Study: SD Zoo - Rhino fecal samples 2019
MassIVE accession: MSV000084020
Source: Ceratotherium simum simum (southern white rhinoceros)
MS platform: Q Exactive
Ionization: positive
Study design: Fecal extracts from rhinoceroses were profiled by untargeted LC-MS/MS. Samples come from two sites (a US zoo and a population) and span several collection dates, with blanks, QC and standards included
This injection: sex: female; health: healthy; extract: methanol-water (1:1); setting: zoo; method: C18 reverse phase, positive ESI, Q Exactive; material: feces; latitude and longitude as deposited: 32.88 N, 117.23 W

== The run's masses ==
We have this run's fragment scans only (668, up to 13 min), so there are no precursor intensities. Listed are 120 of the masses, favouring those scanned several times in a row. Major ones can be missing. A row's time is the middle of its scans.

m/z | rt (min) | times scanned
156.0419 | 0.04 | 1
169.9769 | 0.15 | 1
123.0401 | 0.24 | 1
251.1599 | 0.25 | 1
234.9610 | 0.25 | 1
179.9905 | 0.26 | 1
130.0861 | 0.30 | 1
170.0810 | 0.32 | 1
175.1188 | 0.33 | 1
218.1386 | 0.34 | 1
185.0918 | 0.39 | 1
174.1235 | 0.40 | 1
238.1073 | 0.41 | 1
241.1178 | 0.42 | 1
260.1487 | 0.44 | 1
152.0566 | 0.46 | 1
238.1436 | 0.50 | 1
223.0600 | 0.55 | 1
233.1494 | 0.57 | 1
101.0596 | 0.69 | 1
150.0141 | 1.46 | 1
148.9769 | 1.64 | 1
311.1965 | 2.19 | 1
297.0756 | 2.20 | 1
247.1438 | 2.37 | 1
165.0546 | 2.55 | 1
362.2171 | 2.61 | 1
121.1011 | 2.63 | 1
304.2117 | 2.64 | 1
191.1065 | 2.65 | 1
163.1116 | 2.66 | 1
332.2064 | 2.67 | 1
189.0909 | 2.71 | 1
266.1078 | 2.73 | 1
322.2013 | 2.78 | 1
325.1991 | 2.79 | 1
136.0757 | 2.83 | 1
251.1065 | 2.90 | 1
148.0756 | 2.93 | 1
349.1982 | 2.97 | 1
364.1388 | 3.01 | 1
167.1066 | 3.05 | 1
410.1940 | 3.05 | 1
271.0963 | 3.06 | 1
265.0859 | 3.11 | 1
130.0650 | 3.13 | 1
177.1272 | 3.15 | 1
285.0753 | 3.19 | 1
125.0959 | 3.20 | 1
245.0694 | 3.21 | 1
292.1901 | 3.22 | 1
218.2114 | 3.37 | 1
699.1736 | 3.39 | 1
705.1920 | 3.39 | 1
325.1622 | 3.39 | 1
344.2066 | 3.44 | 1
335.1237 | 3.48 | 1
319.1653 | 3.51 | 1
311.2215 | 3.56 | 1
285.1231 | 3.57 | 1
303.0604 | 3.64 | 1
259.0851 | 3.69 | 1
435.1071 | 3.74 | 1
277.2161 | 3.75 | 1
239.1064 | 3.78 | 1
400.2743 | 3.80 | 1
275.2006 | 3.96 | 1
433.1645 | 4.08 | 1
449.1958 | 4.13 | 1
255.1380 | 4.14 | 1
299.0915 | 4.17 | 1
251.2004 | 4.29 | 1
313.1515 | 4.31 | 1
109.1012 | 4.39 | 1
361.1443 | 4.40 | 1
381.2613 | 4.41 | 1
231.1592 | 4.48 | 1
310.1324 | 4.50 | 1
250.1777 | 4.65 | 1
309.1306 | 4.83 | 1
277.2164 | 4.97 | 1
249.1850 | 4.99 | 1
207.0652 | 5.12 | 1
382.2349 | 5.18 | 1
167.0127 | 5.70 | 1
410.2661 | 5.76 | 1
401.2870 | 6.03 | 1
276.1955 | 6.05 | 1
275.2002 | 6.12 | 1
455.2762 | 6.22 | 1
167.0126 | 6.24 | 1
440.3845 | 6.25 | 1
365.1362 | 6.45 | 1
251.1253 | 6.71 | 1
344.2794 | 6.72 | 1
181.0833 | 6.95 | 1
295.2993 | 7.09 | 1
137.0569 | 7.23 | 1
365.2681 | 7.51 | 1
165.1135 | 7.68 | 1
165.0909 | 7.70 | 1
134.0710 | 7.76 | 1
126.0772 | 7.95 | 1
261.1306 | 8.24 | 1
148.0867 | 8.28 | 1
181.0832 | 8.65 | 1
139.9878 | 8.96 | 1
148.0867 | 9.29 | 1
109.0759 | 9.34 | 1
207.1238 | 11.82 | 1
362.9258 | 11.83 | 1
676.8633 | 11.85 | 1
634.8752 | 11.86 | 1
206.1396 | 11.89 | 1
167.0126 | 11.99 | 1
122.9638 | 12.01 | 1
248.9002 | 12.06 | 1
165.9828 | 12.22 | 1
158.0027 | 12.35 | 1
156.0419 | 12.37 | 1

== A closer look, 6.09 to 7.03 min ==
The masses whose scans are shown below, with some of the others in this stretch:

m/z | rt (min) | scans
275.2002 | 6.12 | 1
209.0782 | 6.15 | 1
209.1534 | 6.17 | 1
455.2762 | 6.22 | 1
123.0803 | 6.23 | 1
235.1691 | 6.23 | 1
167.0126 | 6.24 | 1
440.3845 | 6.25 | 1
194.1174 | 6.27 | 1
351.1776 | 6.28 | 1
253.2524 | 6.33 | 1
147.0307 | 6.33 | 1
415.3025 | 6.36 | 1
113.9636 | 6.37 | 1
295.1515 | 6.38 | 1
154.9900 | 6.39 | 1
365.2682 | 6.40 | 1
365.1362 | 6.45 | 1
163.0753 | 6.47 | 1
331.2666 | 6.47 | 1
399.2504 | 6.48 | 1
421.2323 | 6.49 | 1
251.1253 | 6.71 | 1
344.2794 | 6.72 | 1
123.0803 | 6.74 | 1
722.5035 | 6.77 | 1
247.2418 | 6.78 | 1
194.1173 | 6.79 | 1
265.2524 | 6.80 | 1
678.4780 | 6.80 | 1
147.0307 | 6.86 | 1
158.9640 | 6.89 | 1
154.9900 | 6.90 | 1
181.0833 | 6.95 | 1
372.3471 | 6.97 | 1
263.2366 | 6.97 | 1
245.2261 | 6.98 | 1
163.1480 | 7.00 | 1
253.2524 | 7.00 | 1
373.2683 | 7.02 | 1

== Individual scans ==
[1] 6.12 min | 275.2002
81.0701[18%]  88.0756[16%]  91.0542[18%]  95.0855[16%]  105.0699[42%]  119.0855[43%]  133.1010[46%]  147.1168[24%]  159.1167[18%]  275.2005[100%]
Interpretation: Low-mass fragments fit 159.1167 C12H15+, 147.1168 C11H15+, 133.1010 C10H13+, 119.0855 C9H11+, 105.0699 C8H9+, 95.0855 C7H11+, 91.0542 C7H7+, 81.0701 C6H9+. No confident formula. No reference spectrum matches.

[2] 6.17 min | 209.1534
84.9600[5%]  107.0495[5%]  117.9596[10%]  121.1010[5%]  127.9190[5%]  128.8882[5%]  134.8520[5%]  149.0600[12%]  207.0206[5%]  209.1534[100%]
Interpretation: The ion is C13H21O2+. A better scan would help confirm this.

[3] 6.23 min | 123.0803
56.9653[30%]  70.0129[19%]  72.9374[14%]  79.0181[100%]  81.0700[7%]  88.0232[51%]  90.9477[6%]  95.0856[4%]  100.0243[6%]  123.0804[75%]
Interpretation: C8H11O+; most likely C8H10O as [M+H]+. No structure assigned.

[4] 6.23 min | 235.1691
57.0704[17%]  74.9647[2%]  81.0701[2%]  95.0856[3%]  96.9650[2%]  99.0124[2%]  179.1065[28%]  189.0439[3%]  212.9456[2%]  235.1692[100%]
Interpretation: [M+H]+ of C15H22O2, probably 3,5-Ditert-butyl-4-hydroxybenzaldehyde, CC(C)(C)c1cc(C=O)cc(C(C)(C)C)c1O. (p = 0.85).
Assigned peaks:
57.0704 = C4H9+ (piece *C(C)(C)C)
81.0701 = C6H9+
95.0856 = C7H11+
179.1065 = C11H15O2+ (piece *c1cc(C=O)cc(C(C)(C)C)c1O)
235.1692 = C15H23O2+ precursor
Candidates for C15H22O2 [M+H]+, with the chance of each:
3,5-Ditert-butyl-4-hydroxybenzaldehyde, CC(C)(C)c1cc(C=O)cc(C(C)(C)C)c1O, p=0.85
3,5-Di-tert-butylsalicylaldehyde, CC(C)(C)c1cc(C=O)c(O)c(C(C)(C)C)c1, p=0.06
not listed, p=0.09

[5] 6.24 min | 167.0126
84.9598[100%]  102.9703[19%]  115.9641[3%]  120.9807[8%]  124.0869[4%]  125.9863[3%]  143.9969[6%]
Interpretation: Likely inorganic or metal-containing ion. (p = 0.80)

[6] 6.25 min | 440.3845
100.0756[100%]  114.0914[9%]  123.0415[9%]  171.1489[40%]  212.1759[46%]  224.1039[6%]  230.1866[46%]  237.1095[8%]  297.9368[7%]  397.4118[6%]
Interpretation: Tentative composition C25H50N3O3+. (p = 0.79).
Assigned peaks:
100.0756 = C5H10NO+
114.0914 = C6H12NO+
171.1489 = C9H19N2O+
212.1759 = C11H22N3O+
230.1866 = C11H24N3O2+

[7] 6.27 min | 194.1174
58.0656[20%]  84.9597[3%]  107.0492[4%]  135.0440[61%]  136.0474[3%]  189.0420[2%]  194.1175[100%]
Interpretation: Tentatively (4-carboxyphenyl)methyl-trimethylazanium, C[N+](C)(C)Cc1ccc(C(=O)O)cc1 (C11H16NO2, [M]+). (p = 0.57).
Assigned peaks:
58.0656 = C3H8N+
107.0492 = C7H7O+ (C4H9NO lost)
135.0440 = C8H7O2+ (C3H9N lost)
194.1175 = C11H16NO2+ precursor
Candidates for C11H16NO2 [M]+, with the chance of each:
(4-carboxyphenyl)methyl-trimethylazanium, C[N+](C)(C)Cc1ccc(C(=O)O)cc1, p=0.57
(3-carboxyphenyl)methyl-trimethylazanium, C[N+](C)(C)Cc1cccc(C(=O)O)c1, p=0.06
not listed, p=0.37

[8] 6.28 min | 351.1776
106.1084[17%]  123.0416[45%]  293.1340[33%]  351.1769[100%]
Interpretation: Tentative composition C17H28NaO6+. A better scan would help confirm this.

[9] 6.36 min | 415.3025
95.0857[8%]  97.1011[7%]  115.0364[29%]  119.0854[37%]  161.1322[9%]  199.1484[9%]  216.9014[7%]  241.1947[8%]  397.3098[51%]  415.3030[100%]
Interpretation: Low-mass fragments fit 161.1322 C12H17+, 119.0854 C9H11+, 97.1011 C7H13+, 95.0857 C7H11+. No confident formula. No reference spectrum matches.

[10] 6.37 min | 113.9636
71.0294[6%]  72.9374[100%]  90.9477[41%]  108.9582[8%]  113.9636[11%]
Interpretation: Probably not a sample metabolite as such: iron adduct ion, FeC2H4NO+. (p = 0.97)

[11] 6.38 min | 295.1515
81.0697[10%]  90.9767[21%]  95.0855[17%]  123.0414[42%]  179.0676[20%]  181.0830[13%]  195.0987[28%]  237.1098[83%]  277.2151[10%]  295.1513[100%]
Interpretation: C14H24NaO5+; most likely C14H24O5 as [M+Na]+. No structure assigned. (p = 0.79).
Assigned peaks:
81.0697 = C6H9+
95.0855 = C7H11+
123.0414 = C5H8NaO2+
179.0676 = C8H12NaO3+
181.0830 = C8H14NaO3+
195.0987 = C9H16NaO3+
237.1098 = C11H18NaO4+ (C3H6O lost)
295.1513 = C14H24NaO5+ precursor
Candidates for C14H24O5 [M+Na]+, with the chance of each:
CC(CC1COC(C)(C)O1)C1OC(C)(C)OC1C=O, p=0.10
CC=CC1OC(C)(C)OC1C(O)C1COC(C)(C)O1, p=0.05
not listed, p=0.85

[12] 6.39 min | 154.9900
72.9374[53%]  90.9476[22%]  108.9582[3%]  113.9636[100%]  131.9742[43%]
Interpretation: Likely inorganic or metal-containing ion. (p = 0.80)

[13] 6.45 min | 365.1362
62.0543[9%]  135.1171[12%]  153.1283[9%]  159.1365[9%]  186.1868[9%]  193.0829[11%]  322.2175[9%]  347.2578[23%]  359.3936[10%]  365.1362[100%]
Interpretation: Tentative composition C20H22NaO5+. A better scan would help confirm this.

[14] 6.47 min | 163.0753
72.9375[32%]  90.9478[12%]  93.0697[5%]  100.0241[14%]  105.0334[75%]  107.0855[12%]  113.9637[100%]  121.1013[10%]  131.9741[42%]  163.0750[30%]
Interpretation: The ion is C10H11O2+. Some main peaks are unassigned, so the spectrum may be mixed.

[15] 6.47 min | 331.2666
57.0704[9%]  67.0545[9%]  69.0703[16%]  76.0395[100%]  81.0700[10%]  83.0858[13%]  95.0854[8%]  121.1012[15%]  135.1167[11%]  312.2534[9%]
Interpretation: Low-mass fragments fit 121.1012 C9H13+, 95.0854 C7H11+, 83.0858 C6H11+, 81.0700 C6H9+, 76.0395 C2H6NO2+, 69.0703 C5H9+, 67.0545 C5H7+, 57.0704 C4H9+. No confident formula. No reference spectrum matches.

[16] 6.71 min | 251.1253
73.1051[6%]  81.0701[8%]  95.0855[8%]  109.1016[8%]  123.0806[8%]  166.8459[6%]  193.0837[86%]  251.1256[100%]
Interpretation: C12H20NaO4+; most likely C12H20O4 as [M+Na]+. No structure assigned. (p = 0.71).
Assigned peaks:
81.0701 = C6H9+
95.0855 = C7H11+
109.1016 = C8H13+
123.0806 = C8H11O+
193.0837 = C9H14NaO3+ (C3H6O lost)
251.1256 = C12H20NaO4+ precursor

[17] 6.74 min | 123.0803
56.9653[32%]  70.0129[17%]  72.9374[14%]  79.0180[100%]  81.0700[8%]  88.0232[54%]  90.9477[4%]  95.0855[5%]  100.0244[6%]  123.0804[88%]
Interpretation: C8H11O+; most likely C8H10O as [M+H]+. No structure assigned.

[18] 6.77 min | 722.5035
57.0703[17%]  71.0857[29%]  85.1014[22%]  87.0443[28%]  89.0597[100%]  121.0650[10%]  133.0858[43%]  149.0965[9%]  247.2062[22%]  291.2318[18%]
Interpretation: [M+NH4]+ of C37H68O12; a weak lead is CCCCCCCCCc1ccc(OCCOCCOCCOCCOCCOCCOCCOCCOCCOCCOCCO)cc1 or something close to it. (p = 0.52).
Assigned peaks:
57.0703 = C4H9+
71.0857 = C5H11+
85.1014 = C6H13+
87.0443 = C4H7O2+
89.0597 = C4H9O2+
121.0650 = C8H9O+
133.0858 = C6H13O3+
149.0965 = C10H13O+
247.2062 = C17H27O+
291.2318 = C19H31O2+
Candidates for C37H68O12 [M+NH4]+, with the chance of each:
CCCCCCCCCc1ccc(OCCOCCOCCOCCOCCOCCOCCOCCOCCOCCOCCO)cc1, p=0.37
CCCCCCC(C)(C)c1ccc(OCCOCCOCCOCCOCCOCCOCCOCCOCCOCCOCCO)cc1, p=0.11
CCC(C)CCC(CC)c1ccc(OCCOCCOCCOCCOCCOCCOCCOCCOCCOCCOCCO)cc1, p=0.06
not listed, p=0.46

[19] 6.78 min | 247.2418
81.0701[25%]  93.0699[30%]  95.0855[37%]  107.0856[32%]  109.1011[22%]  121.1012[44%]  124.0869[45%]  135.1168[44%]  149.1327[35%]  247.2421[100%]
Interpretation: The ion is C18H31+. (p = 1.00).
Assigned peaks:
81.0701 = C6H9+
93.0699 = C7H9+
95.0855 = C7H11+
107.0856 = C8H11+
109.1011 = C8H13+
121.1012 = C9H13+
135.1168 = C10H15+
149.1327 = C11H17+ (C7H14 lost)
247.2421 = C18H31+ precursor

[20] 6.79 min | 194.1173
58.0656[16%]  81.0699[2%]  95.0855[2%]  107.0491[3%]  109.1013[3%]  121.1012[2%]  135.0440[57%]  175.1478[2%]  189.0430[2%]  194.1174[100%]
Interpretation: Tentatively (4-carboxyphenyl)methyl-trimethylazanium, C[N+](C)(C)Cc1ccc(C(=O)O)cc1 (C11H16NO2, [M]+). (p = 0.56).
Assigned peaks:
58.0656 = C3H8N+
95.0855 = C7H11+ (C4H5NO2 lost)
107.0491 = C7H7O+ (C4H9NO lost)
109.1013 = C8H13+ (C3H3NO2 lost)
121.1012 = C9H13+ (C2H3NO2 lost)
135.0440 = C8H7O2+ (C3H9N lost)
194.1174 = C11H16NO2+ precursor
Candidates for C11H16NO2 [M]+, with the chance of each:
(4-carboxyphenyl)methyl-trimethylazanium, C[N+](C)(C)Cc1ccc(C(=O)O)cc1, p=0.56
(3-carboxyphenyl)methyl-trimethylazanium, C[N+](C)(C)Cc1cccc(C(=O)O)c1, p=0.06
not listed, p=0.38

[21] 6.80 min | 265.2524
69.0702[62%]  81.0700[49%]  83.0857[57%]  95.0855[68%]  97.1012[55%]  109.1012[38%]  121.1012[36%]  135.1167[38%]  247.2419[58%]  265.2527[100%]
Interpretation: C18H34O2, seen as [M+H-H2O]+: FA 18:1.
Assigned peaks:
69.0702 = C5H9+
81.0700 = C6H9+
83.0857 = C6H11+
95.0855 = C7H11+
97.1012 = C7H13+
109.1012 = C8H13+
121.1012 = C9H13+
135.1167 = C10H15+
247.2419 = C18H31+ (H2O lost)
265.2527 = C18H33O+ precursor

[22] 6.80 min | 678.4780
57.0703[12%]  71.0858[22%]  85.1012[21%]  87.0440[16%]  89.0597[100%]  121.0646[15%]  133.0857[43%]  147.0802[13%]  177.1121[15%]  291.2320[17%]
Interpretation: C35H68NO11+; most likely C35H64O11 as [M+NH4]+. No structure assigned. (p = 0.97).
Assigned peaks:
57.0703 = C4H9+
71.0858 = C5H11+
85.1012 = C6H13+
87.0440 = C4H7O2+
89.0597 = C4H9O2+
121.0646 = C8H9O+
133.0857 = C6H13O3+
147.0802 = C10H11O+
177.1121 = C8H17O4+
291.2320 = C19H31O2+
Candidates for C35H64O11 [M+NH4]+, with the chance of each:
CCCCCCCCCc1ccc(OCCOCCOCCOCCOCCOCCOCCOCCOCCOCCO)cc1, p=0.29
CCCCCCC(C)(C)c1ccc(OCCOCCOCCOCCOCCOCCOCCOCCOCCOCCO)cc1, p=0.14
CC(C)C(C)CC(C)(C)c1ccc(OCCOCCOCCOCCOCCOCCOCCOCCOCCOCCO)cc1, p=0.06
CC(C)CCCCCCc1ccc(OCCOCCOCCOCCOCCOCCOCCOCCOCCOCCO)cc1, p=0.03
not listed, p=0.48

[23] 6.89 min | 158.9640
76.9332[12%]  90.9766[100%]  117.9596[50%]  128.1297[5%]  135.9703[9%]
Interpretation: Likely salt cluster ion. (p = 0.80)

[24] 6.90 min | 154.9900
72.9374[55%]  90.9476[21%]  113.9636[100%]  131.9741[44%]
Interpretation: Likely inorganic or metal-containing ion. (p = 0.80)

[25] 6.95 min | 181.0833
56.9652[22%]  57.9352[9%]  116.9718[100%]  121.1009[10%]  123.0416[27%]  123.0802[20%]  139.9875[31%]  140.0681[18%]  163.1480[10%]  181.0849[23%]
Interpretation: Tentative composition C8H14NaO3+. May be an in-source fragment. Some main peaks are unassigned, so the spectrum may be mixed.

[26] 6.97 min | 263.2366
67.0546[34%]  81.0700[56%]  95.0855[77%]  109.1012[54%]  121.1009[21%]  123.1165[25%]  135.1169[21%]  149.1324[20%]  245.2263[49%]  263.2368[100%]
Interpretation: The ion is C18H31O+. (p = 1.00).
Assigned peaks:
67.0546 = C5H7+
81.0700 = C6H9+
95.0855 = C7H11+
109.1012 = C8H13+
121.1009 = C9H13+
123.1165 = C9H15+
135.1169 = C10H15+
149.1324 = C11H17+
245.2263 = C18H29+ (H2O lost)
263.2368 = C18H31O+ precursor

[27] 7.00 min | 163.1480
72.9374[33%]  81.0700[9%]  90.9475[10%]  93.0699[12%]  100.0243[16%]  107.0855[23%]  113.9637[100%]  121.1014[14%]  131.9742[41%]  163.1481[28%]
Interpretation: The ion is C12H19+. A better scan would help confirm this. Some main peaks are unassigned, so the spectrum may be mixed.

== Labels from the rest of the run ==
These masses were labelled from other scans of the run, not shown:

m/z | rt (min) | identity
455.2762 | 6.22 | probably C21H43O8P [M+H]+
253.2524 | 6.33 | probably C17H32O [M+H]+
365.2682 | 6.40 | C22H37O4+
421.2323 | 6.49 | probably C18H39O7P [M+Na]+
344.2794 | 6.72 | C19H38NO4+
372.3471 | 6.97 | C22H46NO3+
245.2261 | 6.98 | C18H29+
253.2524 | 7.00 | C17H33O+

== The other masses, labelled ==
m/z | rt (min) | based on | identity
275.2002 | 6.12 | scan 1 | unlabelled
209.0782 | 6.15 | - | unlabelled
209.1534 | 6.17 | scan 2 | probably C13H21O2+
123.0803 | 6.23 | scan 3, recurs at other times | probably C8H10O [M+H]+ (perhaps background, or a peak's tail)
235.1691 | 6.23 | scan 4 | likely 3,5-Ditert-butyl-4-hydroxybenzaldehyde, C15H22O2 [M+H]+, usually a lab contaminant
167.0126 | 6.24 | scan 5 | probably an inorganic or metal-containing ion
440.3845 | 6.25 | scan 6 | tentatively C25H50N3O3+
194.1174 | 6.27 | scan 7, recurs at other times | tentatively (4-carboxyphenyl)methyl-trimethylazanium, C11H16NO2 [M]+, usually a lab contaminant (perhaps background, or a peak's tail)
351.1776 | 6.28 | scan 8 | tentatively C17H28NaO6+
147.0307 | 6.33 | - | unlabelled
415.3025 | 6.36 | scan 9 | unlabelled
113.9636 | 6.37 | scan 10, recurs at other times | probably an iron adduct ion (perhaps background, or a peak's tail)
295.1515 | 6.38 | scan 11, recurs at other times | probably C14H24O5 [M+Na]+ (perhaps background, or a peak's tail)
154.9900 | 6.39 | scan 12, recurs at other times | probably an inorganic or metal-containing ion (perhaps background, or a peak's tail)
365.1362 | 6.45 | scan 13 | tentatively C20H22NaO5+
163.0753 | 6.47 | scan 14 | probably C10H11O2+ (the spectrum may be mixed)
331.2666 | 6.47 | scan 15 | unlabelled
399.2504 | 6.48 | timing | probably [M+H]+ of the molecule that gives 421.2323 (C18H39O7P)
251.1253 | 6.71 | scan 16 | probably C12H20O4 [M+Na]+
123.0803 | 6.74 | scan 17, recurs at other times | probably C8H10O [M+H]+ (perhaps background, or a peak's tail)
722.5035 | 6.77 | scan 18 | tentatively CCCCCCCCCc1ccc(OCCOCCOCCOCCOCCOCCOCCOCCOCCOCCOCCO)cc1 or an isomer, C37H68O12 [M+NH4]+, usually a lab contaminant
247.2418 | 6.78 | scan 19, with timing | probably [M+H-2H2O]+ of the molecule that gives 265.2524 (putatively FA 18:1)
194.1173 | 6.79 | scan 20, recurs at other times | tentatively (4-carboxyphenyl)methyl-trimethylazanium, C11H16NO2 [M]+, usually a lab contaminant (perhaps background, or a peak's tail)
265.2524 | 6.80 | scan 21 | putatively FA 18:1, C18H34O2 [M+H-H2O]+
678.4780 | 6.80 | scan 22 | probably C35H64O11 [M+NH4]+
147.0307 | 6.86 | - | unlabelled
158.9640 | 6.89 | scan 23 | probably a salt cluster ion
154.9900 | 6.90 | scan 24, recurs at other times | probably an inorganic or metal-containing ion (perhaps background, or a peak's tail)
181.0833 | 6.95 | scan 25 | tentatively C8H14NaO3+ (the spectrum may be mixed)
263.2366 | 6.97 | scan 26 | C18H31O+
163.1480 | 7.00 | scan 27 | probably C12H19+ (the spectrum may be mixed)
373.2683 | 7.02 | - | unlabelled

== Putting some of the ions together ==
- At 6.49 min, 2 masses probably come from one molecule, C18H39O7P: 421.2323 [M+Na]+ and 399.2504 [M+H]+.
- At 6.80 min, 2 masses probably come from one molecule, putatively FA 18:1 (C18H34O2): 265.2524 [M+H-H2O]+ and 247.2418 [M+H-2H2O]+.